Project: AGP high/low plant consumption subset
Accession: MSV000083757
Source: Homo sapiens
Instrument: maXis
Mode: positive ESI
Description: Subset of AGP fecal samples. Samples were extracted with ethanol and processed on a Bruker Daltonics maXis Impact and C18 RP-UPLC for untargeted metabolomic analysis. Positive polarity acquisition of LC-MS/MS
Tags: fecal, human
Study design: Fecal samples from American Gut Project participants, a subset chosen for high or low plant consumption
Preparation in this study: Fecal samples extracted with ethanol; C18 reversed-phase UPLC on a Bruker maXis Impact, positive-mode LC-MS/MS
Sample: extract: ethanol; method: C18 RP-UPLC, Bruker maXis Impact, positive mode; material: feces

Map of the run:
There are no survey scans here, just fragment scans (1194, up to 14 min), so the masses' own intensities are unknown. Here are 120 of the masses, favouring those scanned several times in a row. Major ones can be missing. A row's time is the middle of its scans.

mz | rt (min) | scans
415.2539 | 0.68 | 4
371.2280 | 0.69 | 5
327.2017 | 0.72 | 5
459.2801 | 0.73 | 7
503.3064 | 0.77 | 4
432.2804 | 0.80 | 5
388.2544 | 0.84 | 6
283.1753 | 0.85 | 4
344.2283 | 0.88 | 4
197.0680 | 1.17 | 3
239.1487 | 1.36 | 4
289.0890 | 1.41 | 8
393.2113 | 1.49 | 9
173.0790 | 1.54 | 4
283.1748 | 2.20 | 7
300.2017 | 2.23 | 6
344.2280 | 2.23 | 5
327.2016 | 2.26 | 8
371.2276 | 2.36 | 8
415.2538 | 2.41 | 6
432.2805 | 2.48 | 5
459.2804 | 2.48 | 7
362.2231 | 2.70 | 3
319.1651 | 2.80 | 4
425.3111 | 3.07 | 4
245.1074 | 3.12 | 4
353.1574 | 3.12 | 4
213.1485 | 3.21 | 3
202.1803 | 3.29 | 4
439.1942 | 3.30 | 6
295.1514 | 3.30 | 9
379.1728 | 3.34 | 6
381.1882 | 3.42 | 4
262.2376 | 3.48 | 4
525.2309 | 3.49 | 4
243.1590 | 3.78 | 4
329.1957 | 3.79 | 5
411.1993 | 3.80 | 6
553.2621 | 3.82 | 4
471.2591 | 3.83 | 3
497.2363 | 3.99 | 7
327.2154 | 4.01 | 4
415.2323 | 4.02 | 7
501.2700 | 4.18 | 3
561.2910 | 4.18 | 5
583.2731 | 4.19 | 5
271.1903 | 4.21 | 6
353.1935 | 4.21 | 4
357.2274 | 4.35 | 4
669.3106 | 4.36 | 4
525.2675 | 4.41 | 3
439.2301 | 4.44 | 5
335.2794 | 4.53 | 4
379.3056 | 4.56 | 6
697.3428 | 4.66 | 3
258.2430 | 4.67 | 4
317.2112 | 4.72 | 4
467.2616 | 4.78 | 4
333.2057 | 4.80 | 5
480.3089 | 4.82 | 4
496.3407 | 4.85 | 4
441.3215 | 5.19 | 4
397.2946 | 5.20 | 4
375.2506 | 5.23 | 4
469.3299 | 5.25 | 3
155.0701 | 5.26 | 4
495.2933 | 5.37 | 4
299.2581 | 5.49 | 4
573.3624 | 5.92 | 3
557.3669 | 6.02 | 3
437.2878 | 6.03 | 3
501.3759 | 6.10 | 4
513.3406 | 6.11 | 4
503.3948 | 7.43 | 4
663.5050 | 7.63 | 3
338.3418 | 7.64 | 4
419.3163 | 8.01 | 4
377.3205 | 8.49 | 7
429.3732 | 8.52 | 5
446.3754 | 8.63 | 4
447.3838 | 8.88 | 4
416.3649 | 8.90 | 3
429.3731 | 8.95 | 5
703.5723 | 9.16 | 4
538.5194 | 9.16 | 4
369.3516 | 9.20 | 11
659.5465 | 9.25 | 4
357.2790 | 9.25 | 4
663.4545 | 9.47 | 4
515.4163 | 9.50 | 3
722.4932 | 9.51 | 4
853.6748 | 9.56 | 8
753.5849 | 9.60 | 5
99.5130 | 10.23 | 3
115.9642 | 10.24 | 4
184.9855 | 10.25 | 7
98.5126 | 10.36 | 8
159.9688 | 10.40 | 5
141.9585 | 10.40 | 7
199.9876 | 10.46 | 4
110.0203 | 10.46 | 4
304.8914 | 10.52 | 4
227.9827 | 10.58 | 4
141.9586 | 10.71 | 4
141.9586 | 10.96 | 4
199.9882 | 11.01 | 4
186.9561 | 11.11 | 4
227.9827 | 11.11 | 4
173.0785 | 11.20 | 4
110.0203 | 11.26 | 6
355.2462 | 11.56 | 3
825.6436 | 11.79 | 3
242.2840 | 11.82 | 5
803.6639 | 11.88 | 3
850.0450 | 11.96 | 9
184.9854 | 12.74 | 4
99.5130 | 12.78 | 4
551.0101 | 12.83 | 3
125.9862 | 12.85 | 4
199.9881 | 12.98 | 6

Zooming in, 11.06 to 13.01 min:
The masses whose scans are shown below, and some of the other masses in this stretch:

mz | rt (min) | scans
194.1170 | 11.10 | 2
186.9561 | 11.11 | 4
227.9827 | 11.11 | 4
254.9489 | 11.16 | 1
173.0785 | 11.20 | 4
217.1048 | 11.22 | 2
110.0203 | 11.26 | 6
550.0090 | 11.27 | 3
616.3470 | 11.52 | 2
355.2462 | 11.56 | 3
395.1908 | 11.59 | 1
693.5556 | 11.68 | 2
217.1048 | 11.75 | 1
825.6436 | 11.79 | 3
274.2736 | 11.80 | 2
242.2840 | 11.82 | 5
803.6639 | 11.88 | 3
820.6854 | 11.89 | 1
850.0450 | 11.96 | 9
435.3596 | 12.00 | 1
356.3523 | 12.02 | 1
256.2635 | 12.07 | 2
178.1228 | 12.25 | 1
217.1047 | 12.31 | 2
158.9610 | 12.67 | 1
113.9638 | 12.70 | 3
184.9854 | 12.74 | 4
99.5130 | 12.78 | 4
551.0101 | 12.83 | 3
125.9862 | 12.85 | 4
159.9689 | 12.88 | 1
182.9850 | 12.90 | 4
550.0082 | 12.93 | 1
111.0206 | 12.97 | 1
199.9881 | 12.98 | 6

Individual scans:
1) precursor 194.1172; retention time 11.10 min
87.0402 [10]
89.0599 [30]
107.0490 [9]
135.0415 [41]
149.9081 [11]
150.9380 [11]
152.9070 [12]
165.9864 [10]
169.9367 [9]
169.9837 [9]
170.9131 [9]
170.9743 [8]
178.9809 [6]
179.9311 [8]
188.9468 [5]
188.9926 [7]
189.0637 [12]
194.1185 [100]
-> Best ion formula, uncertain: C11H16NO2+. This scan alone may not settle the call.

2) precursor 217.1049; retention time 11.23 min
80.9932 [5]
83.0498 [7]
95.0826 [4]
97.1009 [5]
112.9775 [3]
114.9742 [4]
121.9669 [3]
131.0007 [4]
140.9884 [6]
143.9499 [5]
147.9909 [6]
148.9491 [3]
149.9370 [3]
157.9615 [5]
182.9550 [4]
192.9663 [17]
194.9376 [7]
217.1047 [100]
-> Small ions: 97.1009 C7H13+. Formula: undetermined. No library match.

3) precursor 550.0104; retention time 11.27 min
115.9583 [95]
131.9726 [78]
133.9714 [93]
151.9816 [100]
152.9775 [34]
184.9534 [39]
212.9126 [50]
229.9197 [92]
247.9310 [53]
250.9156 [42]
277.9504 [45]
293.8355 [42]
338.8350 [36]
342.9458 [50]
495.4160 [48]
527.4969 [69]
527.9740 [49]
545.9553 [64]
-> Reads as inorganic or metal-containing ion.

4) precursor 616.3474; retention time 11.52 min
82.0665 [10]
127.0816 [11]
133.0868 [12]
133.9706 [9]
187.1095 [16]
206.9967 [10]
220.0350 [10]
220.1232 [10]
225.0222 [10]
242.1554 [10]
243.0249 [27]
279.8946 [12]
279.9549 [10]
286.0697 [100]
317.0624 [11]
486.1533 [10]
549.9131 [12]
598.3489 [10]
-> Ion C27H55NO12P+, likely [M+H]+ of C27H54NO12P; structure open. This scan alone may not settle the call.
Peaks:
  133.0868 C6H13O3+
  242.1554 C16H20NO+
  286.0697 C8H17NO8P+
  317.0624 C9H18O10P+

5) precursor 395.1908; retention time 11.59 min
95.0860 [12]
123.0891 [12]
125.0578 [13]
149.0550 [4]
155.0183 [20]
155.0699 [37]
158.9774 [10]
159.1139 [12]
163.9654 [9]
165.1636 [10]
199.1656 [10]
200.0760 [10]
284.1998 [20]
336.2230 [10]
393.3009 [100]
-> Small ions: 165.1636 C12H21+, 95.0860 C7H11+. Formula: undetermined. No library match.

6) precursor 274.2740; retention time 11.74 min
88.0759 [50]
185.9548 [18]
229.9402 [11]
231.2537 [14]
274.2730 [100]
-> Composition C16H36NO2+; not identified further.
Peaks:
  88.0759 C4H10NO+
  274.2730 C16H36NO2+ (precursor)

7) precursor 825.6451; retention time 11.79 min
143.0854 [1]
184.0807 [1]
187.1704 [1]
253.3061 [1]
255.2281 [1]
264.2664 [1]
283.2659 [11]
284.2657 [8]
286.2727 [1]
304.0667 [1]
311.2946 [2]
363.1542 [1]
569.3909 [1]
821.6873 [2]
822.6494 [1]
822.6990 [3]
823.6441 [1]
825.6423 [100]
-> Small ions: 143.0854 C11H11+. Formula: undetermined. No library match.

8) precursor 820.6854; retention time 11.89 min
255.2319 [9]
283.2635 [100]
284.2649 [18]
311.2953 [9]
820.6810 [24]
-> Best ion formula, uncertain: C46H94NO10+.
Peaks:
  255.2319 C16H31O2+
  283.2635 C18H35O2+
  311.2953 C20H39O2+
  820.6810 C46H94NO10+ (precursor)
Possible structures for C46H90O10 [M+NH4]+ (probability):
  CCCCCCCCCCCCCCCC(=O)OCCOCCOCCOCCOCCOCCOCCOC(=O)CCCCCCCCCCCCCCC (0.33)
  not listed (0.67)

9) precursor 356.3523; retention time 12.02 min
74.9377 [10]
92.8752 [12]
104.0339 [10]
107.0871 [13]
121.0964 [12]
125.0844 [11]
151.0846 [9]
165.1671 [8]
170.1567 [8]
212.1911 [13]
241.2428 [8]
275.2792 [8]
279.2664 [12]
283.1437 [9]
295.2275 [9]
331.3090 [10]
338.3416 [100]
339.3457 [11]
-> Ion C22H46NO2+, likely [M+H]+ of C22H45NO2; structure open.
Peaks:
  338.3416 C22H44NO+ (H2O lost)

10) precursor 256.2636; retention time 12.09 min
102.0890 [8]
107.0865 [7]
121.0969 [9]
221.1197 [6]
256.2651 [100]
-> Best ion formula, uncertain: C16H34NO+. This scan alone may not settle the call.

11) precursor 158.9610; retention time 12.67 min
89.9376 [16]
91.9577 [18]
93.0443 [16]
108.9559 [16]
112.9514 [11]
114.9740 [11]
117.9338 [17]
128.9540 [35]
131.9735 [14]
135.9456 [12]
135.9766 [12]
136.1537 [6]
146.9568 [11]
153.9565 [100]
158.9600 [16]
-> Reads as inorganic or metal-containing ion.

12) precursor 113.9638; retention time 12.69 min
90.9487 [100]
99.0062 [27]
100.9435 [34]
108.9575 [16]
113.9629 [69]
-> Reads as inorganic or metal-containing ion.

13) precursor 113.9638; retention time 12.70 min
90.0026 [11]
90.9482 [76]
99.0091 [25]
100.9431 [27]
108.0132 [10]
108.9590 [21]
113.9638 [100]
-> Reads as inorganic or metal-containing ion.

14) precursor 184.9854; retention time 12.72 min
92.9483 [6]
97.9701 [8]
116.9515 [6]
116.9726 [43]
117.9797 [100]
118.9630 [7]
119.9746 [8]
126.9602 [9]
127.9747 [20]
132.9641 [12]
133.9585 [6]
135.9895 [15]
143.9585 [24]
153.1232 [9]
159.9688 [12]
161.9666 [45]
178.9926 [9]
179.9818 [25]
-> Reads as inorganic or metal-containing ion.

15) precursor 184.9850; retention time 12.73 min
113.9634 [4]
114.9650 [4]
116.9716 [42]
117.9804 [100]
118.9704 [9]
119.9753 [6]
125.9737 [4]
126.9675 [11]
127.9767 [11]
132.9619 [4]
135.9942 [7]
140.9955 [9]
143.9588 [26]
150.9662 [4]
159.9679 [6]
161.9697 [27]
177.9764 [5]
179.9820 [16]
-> Reads as inorganic or metal-containing ion.

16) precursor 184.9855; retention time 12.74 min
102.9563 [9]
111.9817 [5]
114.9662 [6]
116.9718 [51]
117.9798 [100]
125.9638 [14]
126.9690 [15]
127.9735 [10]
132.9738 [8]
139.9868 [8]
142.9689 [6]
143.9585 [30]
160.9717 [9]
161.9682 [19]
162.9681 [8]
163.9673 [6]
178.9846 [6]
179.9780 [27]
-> Reads as inorganic or metal-containing ion.

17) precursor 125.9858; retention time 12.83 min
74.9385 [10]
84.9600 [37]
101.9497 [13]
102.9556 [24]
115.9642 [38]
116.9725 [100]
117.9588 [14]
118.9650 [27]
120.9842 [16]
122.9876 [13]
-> Reads as inorganic or metal-containing ion. This scan alone may not settle the call.

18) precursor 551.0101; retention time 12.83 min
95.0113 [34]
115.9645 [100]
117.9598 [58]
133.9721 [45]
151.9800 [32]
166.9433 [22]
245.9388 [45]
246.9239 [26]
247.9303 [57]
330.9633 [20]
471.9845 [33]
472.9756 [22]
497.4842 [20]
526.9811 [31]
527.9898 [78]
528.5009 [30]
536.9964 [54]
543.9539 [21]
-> Reads as inorganic or metal-containing ion.

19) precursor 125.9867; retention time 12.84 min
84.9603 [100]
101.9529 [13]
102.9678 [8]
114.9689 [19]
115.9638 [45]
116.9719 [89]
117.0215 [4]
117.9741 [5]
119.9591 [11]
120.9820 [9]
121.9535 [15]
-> Reads as inorganic or metal-containing ion.

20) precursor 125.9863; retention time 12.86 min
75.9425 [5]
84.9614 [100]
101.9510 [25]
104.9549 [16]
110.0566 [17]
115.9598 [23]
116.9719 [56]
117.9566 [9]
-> Reads as inorganic or metal-containing ion.

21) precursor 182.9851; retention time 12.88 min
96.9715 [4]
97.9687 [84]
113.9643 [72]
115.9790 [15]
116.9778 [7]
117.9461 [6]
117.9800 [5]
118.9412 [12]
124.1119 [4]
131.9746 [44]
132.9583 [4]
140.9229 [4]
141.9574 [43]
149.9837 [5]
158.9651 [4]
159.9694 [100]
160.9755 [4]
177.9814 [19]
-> Reads as inorganic or metal-containing ion.

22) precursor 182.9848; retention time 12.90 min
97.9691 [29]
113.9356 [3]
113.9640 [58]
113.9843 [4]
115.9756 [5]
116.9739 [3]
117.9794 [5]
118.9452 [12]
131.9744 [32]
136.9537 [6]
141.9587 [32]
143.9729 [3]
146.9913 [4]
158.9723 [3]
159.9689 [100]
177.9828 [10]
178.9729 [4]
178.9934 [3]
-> Reads as inorganic or metal-containing ion.

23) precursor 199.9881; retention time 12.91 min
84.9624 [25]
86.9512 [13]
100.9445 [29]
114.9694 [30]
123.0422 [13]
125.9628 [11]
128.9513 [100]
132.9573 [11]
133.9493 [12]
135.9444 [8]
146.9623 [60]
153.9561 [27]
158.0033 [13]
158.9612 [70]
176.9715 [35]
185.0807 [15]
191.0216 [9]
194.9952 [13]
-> Reads as inorganic or metal-containing ion.

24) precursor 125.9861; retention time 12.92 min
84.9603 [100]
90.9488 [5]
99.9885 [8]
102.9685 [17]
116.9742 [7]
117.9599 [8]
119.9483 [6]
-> Probably not a sample metabolite as such: calcium adduct ion, CaC3H4NO2+.

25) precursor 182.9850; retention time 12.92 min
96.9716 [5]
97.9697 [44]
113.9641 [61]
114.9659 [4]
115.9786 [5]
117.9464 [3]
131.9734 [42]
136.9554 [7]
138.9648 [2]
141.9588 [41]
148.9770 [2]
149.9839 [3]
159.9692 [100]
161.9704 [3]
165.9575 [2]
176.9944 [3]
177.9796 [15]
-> Reads as inorganic or metal-containing ion.

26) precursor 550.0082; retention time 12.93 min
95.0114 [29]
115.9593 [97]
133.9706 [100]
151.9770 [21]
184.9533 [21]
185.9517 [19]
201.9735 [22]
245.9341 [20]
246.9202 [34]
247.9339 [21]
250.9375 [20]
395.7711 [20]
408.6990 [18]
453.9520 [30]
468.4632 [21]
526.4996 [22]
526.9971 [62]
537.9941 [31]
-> Reads as inorganic or metal-containing ion.

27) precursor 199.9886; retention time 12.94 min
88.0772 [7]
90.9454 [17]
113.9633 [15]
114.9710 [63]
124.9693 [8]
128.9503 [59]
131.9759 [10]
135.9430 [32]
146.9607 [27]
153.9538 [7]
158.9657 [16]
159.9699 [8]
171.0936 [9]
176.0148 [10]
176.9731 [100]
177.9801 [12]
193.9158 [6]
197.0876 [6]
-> Reads as inorganic or metal-containing ion.

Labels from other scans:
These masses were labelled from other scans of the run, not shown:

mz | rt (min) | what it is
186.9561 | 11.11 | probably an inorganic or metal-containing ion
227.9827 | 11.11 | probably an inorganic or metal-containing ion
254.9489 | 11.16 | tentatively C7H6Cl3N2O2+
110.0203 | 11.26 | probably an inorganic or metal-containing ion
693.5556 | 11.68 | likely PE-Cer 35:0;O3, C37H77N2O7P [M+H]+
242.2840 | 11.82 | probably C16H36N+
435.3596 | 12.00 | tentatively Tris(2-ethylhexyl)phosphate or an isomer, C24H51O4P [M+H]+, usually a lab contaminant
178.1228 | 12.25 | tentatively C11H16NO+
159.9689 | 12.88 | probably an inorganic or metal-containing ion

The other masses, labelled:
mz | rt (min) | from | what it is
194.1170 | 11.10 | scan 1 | tentatively C11H16NO2+
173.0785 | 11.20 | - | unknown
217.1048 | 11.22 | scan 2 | unknown
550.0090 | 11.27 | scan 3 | probably an inorganic or metal-containing ion
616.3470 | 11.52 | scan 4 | probably C27H54NO12P [M+H]+
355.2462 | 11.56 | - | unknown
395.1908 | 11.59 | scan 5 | unknown
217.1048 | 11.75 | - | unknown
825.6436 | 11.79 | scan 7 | unknown
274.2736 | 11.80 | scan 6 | C16H36NO2+
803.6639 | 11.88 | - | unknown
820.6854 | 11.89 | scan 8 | tentatively C46H94NO10+
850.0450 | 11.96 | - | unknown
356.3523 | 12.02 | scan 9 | probably C22H45NO2 [M+H]+
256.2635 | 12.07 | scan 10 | tentatively C16H34NO+
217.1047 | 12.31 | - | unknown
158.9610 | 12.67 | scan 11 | probably an inorganic or metal-containing ion
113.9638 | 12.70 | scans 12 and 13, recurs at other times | probably an inorganic or metal-containing ion (perhaps background, or a peak's tail)
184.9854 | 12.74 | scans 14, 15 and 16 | probably an inorganic or metal-containing ion
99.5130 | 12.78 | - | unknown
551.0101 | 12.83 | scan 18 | probably an inorganic or metal-containing ion
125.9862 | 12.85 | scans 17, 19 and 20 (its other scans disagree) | probably an inorganic or metal-containing ion
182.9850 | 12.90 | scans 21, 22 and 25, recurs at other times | probably an inorganic or metal-containing ion (perhaps background, or a peak's tail)
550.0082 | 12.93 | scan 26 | probably an inorganic or metal-containing ion
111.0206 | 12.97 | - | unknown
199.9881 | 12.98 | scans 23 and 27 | probably an inorganic or metal-containing ion